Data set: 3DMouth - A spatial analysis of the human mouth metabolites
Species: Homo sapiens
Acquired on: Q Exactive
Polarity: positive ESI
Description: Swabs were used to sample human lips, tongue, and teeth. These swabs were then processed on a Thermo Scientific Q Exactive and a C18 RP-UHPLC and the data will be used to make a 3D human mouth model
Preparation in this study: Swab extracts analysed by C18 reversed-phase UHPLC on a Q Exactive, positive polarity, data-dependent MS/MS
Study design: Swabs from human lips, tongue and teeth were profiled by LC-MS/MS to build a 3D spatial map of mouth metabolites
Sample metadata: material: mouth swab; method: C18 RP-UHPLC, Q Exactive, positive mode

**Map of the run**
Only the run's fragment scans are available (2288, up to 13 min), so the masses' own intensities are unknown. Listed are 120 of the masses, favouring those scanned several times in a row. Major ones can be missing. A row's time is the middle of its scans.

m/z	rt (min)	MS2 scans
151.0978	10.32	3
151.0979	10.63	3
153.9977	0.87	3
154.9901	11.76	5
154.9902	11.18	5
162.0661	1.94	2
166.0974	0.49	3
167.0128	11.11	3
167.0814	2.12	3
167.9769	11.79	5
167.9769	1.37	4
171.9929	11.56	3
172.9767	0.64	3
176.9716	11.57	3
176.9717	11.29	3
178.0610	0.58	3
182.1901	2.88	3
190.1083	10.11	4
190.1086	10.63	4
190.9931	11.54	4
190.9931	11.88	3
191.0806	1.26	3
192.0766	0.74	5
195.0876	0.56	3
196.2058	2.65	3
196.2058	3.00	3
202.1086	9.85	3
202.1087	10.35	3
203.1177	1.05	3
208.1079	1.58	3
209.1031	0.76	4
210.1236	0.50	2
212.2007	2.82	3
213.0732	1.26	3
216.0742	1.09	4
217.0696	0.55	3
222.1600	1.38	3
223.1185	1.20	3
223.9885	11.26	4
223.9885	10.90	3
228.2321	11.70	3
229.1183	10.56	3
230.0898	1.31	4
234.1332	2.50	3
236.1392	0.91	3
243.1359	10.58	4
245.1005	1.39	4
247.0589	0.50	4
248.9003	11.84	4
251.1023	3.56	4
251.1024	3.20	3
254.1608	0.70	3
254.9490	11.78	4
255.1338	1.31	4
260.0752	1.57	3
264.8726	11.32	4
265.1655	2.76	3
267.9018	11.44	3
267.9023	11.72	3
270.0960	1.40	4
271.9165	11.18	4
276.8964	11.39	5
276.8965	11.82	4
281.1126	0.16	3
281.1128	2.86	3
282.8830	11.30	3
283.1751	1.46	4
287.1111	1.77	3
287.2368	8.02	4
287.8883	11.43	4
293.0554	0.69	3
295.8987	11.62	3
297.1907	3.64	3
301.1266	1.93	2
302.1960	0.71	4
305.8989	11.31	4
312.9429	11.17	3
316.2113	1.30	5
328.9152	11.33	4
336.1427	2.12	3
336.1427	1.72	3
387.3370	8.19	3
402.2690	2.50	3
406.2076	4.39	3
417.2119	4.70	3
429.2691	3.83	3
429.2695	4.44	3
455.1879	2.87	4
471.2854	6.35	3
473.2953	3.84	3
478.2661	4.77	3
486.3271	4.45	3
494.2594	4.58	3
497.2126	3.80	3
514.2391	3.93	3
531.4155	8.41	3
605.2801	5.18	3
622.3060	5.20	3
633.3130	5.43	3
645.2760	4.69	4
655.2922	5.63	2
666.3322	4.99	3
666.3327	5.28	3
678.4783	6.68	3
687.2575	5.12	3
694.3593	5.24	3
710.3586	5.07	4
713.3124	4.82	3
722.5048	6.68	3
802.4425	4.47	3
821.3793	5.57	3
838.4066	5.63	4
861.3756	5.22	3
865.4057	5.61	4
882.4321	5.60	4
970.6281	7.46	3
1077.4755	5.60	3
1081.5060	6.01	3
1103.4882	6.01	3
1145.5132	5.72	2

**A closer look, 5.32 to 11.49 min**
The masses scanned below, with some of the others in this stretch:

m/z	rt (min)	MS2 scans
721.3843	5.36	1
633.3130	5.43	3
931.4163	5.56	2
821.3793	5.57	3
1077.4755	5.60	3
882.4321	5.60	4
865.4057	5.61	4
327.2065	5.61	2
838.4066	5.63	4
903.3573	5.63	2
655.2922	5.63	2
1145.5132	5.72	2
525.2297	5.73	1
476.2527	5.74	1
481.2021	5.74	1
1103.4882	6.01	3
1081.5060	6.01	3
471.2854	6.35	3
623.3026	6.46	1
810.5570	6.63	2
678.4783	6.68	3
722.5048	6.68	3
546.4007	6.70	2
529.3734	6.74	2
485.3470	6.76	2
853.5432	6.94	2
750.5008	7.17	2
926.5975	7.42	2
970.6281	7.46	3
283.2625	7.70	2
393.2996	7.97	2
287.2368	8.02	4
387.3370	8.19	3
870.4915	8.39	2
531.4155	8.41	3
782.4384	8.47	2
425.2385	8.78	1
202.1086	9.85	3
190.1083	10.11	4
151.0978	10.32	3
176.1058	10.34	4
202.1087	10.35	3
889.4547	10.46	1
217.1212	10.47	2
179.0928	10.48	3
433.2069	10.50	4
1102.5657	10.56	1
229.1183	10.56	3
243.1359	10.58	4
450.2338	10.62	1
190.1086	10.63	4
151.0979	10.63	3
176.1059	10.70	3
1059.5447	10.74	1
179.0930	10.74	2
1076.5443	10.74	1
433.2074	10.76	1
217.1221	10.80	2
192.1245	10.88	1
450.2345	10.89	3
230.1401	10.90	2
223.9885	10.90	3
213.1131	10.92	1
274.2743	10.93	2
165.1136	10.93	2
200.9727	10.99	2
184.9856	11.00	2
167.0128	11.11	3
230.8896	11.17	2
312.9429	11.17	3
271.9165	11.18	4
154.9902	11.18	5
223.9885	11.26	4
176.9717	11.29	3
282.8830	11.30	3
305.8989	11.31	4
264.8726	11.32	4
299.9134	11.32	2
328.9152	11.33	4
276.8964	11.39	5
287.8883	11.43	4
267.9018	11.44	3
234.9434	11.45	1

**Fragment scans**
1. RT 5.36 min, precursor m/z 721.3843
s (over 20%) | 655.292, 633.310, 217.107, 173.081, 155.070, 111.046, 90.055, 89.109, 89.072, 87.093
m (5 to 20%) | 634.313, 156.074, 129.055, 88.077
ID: By mass alone: 90.055 C3H8NO2+. No formula scored well. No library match.

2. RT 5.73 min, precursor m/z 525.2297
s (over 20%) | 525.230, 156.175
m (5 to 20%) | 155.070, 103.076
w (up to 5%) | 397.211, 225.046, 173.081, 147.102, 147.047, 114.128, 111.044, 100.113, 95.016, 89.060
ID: Ion formula probably C24H38NaO11+. This ion alone may not settle the call.

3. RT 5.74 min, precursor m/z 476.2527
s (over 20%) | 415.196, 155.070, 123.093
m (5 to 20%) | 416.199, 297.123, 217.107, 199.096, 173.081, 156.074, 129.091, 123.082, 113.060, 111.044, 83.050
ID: By mass alone: 113.060 C6H9O2+, 111.044 C6H7O2+, 83.050 C5H7O+. No formula scored well. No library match.

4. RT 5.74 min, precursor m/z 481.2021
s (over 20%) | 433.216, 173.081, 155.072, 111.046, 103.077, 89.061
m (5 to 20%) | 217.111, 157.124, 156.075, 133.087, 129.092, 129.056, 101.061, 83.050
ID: By mass alone: 129.092 C7H13O2+, 83.050 C5H7O+. No formula scored well. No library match.

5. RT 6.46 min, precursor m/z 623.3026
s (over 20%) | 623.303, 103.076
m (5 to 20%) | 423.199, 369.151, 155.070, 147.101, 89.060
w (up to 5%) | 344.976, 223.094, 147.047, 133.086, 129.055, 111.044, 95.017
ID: By mass alone: 111.044 C6H7O2+, 103.076 C5H11O2+, 89.060 C4H9O2+. No formula scored well. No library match.

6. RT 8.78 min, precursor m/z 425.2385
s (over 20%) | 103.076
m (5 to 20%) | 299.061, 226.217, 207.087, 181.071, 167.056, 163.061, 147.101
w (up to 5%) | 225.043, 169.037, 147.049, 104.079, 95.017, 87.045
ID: By mass alone: 163.061 C6H11O5+, 103.076 C5H11O2+. No formula scored well. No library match.

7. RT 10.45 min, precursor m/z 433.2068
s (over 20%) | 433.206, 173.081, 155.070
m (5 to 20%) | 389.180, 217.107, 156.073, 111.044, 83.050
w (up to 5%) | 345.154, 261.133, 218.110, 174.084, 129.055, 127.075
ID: [M+H]+ of C20H32O10; best candidate, uncertain: 1,4,7,14,17,20-hexaoxacyclohexacosane-8,13,21,26-tetrone, O=C1CCCCC(=O)OCCOCCOC(=O)CCCCC(=O)OCCOCCO1. Class: Carboxylic acids and derivatives.
Annotated peaks:
83.050 = C5H7O+
111.044 = C6H7O2+
127.075 = C7H11O2+
129.055 = C6H9O3+
173.081 = C8H13O4+
217.107 = C10H17O5+
389.180 = C18H29O9+ loss of C2H4O
433.206 = precursor
Chance of each structure for C20H32O10 [M+H]+:
1,4,7,14,17,20-hexaoxacyclohexacosane-8,13,21,26-tetrone, O=C1CCCCC(=O)OCCOCCOC(=O)CCCCC(=O)OCCOCCO1: 67%
other: 33%

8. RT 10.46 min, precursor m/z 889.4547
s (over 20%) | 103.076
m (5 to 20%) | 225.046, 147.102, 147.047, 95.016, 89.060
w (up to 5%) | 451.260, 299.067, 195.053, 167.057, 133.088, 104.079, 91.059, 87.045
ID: By mass alone: 103.076 C5H11O2+, 89.060 C4H9O2+. No formula scored well. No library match.

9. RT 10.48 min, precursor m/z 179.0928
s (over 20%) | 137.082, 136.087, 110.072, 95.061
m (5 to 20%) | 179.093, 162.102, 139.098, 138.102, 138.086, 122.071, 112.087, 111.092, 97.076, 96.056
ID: Likely formula C8H10N4O ([M+H]+, ion C8H11N4O+).
Annotated peaks:
95.061 = C5H7N2+ loss of C3H4N2O
96.056 = C4H6N3+ loss of C4H5NO
97.076 = C5H9N2+ loss of C3H2N2O
110.072 = C5H8N3+ loss of C3H3NO
111.092 = C6H11N2+ loss of C2N2O
112.087 = C5H10N3+ loss of C3HNO
122.071 = C6H8N3+ loss of C2H3NO
136.087 = C7H10N3+ loss of HNCO
137.082 = C6H9N4+ loss of C2H2O
179.093 = precursor

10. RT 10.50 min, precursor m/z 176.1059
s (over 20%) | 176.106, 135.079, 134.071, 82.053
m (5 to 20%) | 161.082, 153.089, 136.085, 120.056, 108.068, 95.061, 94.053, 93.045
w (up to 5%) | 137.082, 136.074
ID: By mass alone: 134.071 C7H8N3+, 120.056 C6H6N3+. No formula scored well. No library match.

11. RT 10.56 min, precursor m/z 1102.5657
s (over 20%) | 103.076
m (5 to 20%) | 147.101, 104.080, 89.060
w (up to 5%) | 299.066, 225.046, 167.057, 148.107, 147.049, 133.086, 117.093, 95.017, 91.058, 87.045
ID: By mass alone: 103.076 C5H11O2+, 89.060 C4H9O2+. No formula scored well. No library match.

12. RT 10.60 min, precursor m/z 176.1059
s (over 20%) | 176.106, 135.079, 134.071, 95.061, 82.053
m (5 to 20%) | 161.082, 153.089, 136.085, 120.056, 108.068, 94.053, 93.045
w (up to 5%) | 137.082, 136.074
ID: By mass alone: 134.071 C7H8N3+, 120.056 C6H6N3+. No formula scored well. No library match.

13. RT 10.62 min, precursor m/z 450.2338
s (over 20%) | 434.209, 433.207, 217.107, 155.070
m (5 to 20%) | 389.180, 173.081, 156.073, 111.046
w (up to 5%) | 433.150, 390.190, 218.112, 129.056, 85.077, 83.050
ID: Likely 1,4,7,14,17,20-hexaoxacyclohexacosane-8,13,21,26-tetrone, O=C1CCCCC(=O)OCCOCCOC(=O)CCCCC(=O)OCCOCCO1 (C20H32O10, [M+NH4]+). Class: Carboxylic acids and derivatives.
Annotated peaks:
173.081 = C8H13O4+
217.107 = C10H17O5+
389.180 = C18H29O9+ loss of C2H7NO
433.207 = C20H33O10+ loss of NH3
Chance of each structure for C20H32O10 [M+NH4]+:
1,4,7,14,17,20-hexaoxacyclohexacosane-8,13,21,26-tetrone, O=C1CCCCC(=O)OCCOCCOC(=O)CCCCC(=O)OCCOCCO1: 74%
other: 26%

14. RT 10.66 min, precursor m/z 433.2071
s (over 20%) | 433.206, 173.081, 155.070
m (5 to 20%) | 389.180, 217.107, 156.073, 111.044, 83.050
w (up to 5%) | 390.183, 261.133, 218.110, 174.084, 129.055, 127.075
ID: [M+H]+ of C20H32O10; best candidate, uncertain: 1,4,7,14,17,20-hexaoxacyclohexacosane-8,13,21,26-tetrone, O=C1CCCCC(=O)OCCOCCOC(=O)CCCCC(=O)OCCOCCO1. Class: Carboxylic acids and derivatives.
Annotated peaks:
83.050 = C5H7O+
111.044 = C6H7O2+
127.075 = C7H11O2+
129.055 = C6H9O3+
173.081 = C8H13O4+
217.107 = C10H17O5+
389.180 = C18H29O9+ loss of C2H4O
433.206 = precursor
Chance of each structure for C20H32O10 [M+H]+:
1,4,7,14,17,20-hexaoxacyclohexacosane-8,13,21,26-tetrone, O=C1CCCCC(=O)OCCOCCOC(=O)CCCCC(=O)OCCOCCO1: 67%
other: 33%

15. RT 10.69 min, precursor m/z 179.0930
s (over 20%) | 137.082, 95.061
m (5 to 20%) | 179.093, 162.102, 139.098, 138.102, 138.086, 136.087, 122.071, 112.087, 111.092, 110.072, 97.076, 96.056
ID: Likely formula C8H10N4O ([M+H]+, ion C8H11N4O+).
Annotated peaks:
95.061 = C5H7N2+ loss of C3H4N2O
96.056 = C4H6N3+ loss of C4H5NO
97.076 = C5H9N2+ loss of C3H2N2O
110.072 = C5H8N3+ loss of C3H3NO
111.092 = C6H11N2+ loss of C2N2O
112.087 = C5H10N3+ loss of C3HNO
122.071 = C6H8N3+ loss of C2H3NO
136.087 = C7H10N3+ loss of HNCO
137.082 = C6H9N4+ loss of C2H2O
179.093 = precursor

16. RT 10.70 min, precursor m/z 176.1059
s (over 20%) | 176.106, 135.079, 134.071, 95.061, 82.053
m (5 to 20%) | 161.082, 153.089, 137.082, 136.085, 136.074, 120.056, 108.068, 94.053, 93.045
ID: By mass alone: 134.071 C7H8N3+, 120.056 C6H6N3+. No formula scored well. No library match.

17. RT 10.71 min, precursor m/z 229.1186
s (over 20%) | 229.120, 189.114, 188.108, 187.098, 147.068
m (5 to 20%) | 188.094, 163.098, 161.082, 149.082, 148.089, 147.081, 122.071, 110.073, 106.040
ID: Ion formula probably C11H13N6+. This spectrum alone may not be enough to confirm it.

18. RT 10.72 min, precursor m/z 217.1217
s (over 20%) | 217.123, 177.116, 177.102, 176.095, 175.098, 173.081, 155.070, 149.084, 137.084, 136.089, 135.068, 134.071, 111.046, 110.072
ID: By mass alone: 110.072 C5H8N3+. No formula scored well. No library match.

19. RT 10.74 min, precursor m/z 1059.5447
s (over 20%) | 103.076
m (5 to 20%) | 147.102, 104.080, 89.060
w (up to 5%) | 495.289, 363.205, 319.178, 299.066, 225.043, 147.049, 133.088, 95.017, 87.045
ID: By mass alone: 103.076 C5H11O2+, 89.060 C4H9O2+. No formula scored well. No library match.

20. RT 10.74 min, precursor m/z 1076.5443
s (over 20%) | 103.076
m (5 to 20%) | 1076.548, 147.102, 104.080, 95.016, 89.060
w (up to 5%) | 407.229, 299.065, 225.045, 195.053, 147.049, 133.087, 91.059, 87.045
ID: By mass alone: 103.076 C5H11O2+, 89.060 C4H9O2+. No formula scored well. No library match.

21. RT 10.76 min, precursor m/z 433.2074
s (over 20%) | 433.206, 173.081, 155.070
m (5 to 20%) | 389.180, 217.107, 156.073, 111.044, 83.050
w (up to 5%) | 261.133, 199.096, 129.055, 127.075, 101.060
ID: [M+H]+ of C20H32O10; best candidate, uncertain: 1,4,7,14,17,20-hexaoxacyclohexacosane-8,13,21,26-tetrone, O=C1CCCCC(=O)OCCOCCOC(=O)CCCCC(=O)OCCOCCO1.
Annotated peaks:
83.050 = C5H7O+
111.044 = C6H7O2+
127.075 = C7H11O2+
129.055 = C6H9O3+
173.081 = C8H13O4+
217.107 = C10H17O5+
389.180 = C18H29O9+ loss of C2H4O
433.206 = precursor
Chance of each structure for C20H32O10 [M+H]+:
1,4,7,14,17,20-hexaoxacyclohexacosane-8,13,21,26-tetrone, O=C1CCCCC(=O)OCCOCCOC(=O)CCCCC(=O)OCCOCCO1: 67%
other: 33%

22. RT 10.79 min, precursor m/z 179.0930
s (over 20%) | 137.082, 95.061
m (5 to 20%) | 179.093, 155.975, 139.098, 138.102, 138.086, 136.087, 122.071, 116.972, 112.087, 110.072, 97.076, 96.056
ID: Likely formula C8H10N4O ([M+H]+, ion C8H11N4O+).
Annotated peaks:
95.061 = C5H7N2+ loss of C3H4N2O
96.056 = C4H6N3+ loss of C4H5NO
97.076 = C5H9N2+ loss of C3H2N2O
110.072 = C5H8N3+ loss of C3H3NO
112.087 = C5H10N3+ loss of C3HNO
122.071 = C6H8N3+ loss of C2H3NO
136.087 = C7H10N3+ loss of HNCO
137.082 = C6H9N4+ loss of C2H2O
179.093 = precursor

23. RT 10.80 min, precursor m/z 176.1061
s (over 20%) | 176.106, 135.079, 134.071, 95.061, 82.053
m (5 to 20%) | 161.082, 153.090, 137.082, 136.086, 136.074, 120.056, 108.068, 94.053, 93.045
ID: By mass alone: 134.071 C7H8N3+, 120.056 C6H6N3+. No formula scored well. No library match.

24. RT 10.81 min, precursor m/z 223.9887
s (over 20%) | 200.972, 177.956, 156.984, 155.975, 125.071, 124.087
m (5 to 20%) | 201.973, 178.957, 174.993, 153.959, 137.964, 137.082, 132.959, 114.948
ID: Reads as inorganic or metal-containing ion.

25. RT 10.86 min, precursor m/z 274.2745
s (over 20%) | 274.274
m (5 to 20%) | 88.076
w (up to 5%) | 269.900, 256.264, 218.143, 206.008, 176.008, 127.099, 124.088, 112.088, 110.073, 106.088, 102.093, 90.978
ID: Tentatively Lauryldiethanolamine, CCCCCCCCCCCCN(CCO)CCO or a related isomer (C16H35NO2, [M+H]+).

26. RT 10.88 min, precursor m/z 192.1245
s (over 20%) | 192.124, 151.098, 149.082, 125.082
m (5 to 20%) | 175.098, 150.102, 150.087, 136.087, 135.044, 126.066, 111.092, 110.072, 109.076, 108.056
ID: Likely formula C9H13N5 ([M+H]+, ion C9H14N5+).
Annotated peaks:
108.056 = C5H6N3+ loss of C4H8N2
109.076 = C6H9N2+ loss of C3H5N3
110.072 = C5H8N3+ loss of C4H6N2
111.092 = C6H11N2+ loss of C3H3N3
125.082 = C5H9N4+ loss of C4H5N
136.087 = C7H10N3+ loss of C2H4N2
149.082 = C7H9N4+ loss of C2H5N
150.102 = C8H12N3+ loss of CH2N2
151.098 = C7H11N4+ loss of C2H3N
175.098 = C9H11N4+ loss of NH3
192.124 = precursor

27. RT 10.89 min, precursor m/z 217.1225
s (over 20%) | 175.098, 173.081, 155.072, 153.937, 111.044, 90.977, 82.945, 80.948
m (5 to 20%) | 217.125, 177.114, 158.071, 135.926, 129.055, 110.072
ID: Ion formula probably C14H17O2+. This spectrum alone may not be enough to confirm it. Some main peaks are unassigned, so the spectrum may be mixed.

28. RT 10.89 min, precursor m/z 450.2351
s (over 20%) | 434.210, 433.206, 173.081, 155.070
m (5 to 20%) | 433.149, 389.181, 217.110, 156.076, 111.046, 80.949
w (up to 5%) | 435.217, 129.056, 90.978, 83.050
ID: Likely 1,4,7,14,17,20-hexaoxacyclohexacosane-8,13,21,26-tetrone, O=C1CCCCC(=O)OCCOCCOC(=O)CCCCC(=O)OCCOCCO1 (C20H32O10, [M+NH4]+).
Annotated peaks:
173.081 = C8H13O4+
217.110 = C13H15NO2+•
389.181 = C18H29O9+ loss of C2H7NO
433.206 = C20H33O10+ loss of NH3
Chance of each structure for C20H32O10 [M+NH4]+:
1,4,7,14,17,20-hexaoxacyclohexacosane-8,13,21,26-tetrone, O=C1CCCCC(=O)OCCOCCOC(=O)CCCCC(=O)OCCOCCO1: 74%
other: 26%

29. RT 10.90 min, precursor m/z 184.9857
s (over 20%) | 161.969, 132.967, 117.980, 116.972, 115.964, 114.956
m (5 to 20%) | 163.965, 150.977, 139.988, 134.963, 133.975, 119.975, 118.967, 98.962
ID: Reads as inorganic or metal-containing ion.

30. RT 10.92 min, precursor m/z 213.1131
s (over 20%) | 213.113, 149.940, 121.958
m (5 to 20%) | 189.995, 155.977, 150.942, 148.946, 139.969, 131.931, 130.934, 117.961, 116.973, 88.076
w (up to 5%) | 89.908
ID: Reads as inorganic or metal-containing ion.

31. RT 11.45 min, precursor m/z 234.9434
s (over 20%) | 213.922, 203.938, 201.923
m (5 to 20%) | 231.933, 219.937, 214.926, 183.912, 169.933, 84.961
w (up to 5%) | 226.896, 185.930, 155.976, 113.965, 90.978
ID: Reads as inorganic or metal-containing ion.

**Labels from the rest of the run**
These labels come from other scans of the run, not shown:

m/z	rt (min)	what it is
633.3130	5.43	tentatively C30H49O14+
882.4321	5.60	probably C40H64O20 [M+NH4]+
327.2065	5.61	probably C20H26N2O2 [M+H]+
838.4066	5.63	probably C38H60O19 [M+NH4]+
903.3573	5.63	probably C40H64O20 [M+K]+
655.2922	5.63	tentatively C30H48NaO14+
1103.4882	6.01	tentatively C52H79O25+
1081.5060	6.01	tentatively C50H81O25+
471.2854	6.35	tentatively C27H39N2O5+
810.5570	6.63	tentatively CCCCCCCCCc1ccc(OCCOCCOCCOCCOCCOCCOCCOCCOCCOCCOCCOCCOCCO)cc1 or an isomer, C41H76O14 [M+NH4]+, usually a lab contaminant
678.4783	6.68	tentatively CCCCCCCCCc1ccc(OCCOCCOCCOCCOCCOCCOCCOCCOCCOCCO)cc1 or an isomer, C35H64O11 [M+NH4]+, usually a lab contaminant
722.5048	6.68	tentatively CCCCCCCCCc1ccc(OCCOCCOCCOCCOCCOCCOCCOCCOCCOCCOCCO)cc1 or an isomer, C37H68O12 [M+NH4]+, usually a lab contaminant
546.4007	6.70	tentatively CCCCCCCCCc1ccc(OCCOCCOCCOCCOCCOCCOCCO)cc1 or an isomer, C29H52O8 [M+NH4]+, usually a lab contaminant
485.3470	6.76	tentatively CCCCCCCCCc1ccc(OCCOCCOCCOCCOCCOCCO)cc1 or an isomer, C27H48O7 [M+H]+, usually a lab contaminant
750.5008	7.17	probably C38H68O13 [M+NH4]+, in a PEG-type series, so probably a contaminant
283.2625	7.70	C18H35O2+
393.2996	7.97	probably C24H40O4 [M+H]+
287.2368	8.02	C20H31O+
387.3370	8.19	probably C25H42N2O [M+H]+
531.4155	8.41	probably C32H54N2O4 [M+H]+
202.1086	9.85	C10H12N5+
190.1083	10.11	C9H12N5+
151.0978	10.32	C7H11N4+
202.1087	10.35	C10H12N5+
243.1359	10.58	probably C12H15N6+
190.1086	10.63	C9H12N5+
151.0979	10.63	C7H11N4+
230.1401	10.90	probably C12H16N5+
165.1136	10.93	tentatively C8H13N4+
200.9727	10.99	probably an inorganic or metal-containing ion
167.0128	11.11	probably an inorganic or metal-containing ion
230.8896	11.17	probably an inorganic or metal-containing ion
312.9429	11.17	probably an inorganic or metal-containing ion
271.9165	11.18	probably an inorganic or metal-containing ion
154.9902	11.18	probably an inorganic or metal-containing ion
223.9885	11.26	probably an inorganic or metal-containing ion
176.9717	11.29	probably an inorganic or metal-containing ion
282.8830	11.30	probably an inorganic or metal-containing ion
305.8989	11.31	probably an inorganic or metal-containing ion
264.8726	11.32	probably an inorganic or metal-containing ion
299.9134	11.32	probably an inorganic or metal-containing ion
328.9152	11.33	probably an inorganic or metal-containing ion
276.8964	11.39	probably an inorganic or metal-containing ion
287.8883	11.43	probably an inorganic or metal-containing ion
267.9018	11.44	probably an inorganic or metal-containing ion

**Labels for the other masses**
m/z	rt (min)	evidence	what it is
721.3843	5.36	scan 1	unknown
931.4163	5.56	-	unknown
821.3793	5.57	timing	probably [M+H]+ of the molecule that gives 838.4066 (C38H60O19)
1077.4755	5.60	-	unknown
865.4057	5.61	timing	probably [M+H]+ of the molecule that gives 882.4321 (C40H64O20)
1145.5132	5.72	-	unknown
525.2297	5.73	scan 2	tentatively C24H38NaO11+
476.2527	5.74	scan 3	unknown
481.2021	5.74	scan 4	unknown
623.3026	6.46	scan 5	unknown
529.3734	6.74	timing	probably [M+H]+ of the molecule that gives 546.4007 (tentatively CCCCCCCCCc1ccc(OCCOCCOCCOCCOCCOCCOCCO)cc1 or an isomer), usually a lab contaminant
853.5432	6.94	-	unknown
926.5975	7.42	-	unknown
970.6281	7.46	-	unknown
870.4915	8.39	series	likely an ethoxylated polymer, in a series with steps of C2H4O
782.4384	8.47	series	likely an ethoxylated polymer, in a series with steps of C2H4O
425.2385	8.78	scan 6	unknown
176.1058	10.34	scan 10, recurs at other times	unknown (perhaps background, or a peak's tail)
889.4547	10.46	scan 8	unknown
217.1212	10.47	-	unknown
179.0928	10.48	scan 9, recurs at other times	probably C8H10N4O [M+H]+ (perhaps background, or a peak's tail)
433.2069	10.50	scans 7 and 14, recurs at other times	tentatively 1,4,7,14,17,20-hexaoxacyclohexacosane-8,13,21,26-tetrone, C20H32O10 [M+H]+, usually a lab contaminant (perhaps background, or a peak's tail)
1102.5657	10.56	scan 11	unknown
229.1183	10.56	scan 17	tentatively C11H13N6+
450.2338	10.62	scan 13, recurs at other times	likely 1,4,7,14,17,20-hexaoxacyclohexacosane-8,13,21,26-tetrone, C20H32O10 [M+NH4]+, usually a lab contaminant (perhaps background, or a peak's tail)
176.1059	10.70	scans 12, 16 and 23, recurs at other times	unknown (perhaps background, or a peak's tail)
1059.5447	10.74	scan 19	unknown
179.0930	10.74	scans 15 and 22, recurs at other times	probably C8H10N4O [M+H]+ (perhaps background, or a peak's tail)
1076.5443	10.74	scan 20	unknown
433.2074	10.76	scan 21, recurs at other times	tentatively 1,4,7,14,17,20-hexaoxacyclohexacosane-8,13,21,26-tetrone, C20H32O10 [M+H]+, usually a lab contaminant (perhaps background, or a peak's tail)
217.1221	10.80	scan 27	tentatively C14H17O2+ (the spectrum may be mixed)
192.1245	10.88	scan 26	probably C9H13N5 [M+H]+
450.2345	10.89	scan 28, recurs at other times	likely 1,4,7,14,17,20-hexaoxacyclohexacosane-8,13,21,26-tetrone, C20H32O10 [M+NH4]+, usually a lab contaminant (perhaps background, or a peak's tail)
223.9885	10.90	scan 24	probably an inorganic or metal-containing ion
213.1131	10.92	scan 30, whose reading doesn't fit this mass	unknown
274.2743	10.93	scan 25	tentatively Lauryldiethanolamine or an isomer, C16H35NO2 [M+H]+, usually a lab contaminant
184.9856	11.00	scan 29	probably an inorganic or metal-containing ion
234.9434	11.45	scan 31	probably an inorganic or metal-containing ion

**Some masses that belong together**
- At 5.60 min, 2 masses probably come from one molecule, C40H64O20: 882.4321 [M+NH4]+ and 865.4057 [M+H]+.
- At 5.63 min, 2 masses probably come from one molecule, C38H60O19: 838.4066 [M+NH4]+ and 821.3793 [M+H]+.
- At 6.70 min, 2 masses probably come from one molecule, tentatively CCCCCCCCCc1ccc(OCCOCCOCCOCCOCCOCCOCCO)cc1 or an isomer (C29H52O8), usually a lab contaminant: 546.4007 [M+NH4]+ and 529.3734 [M+H]+.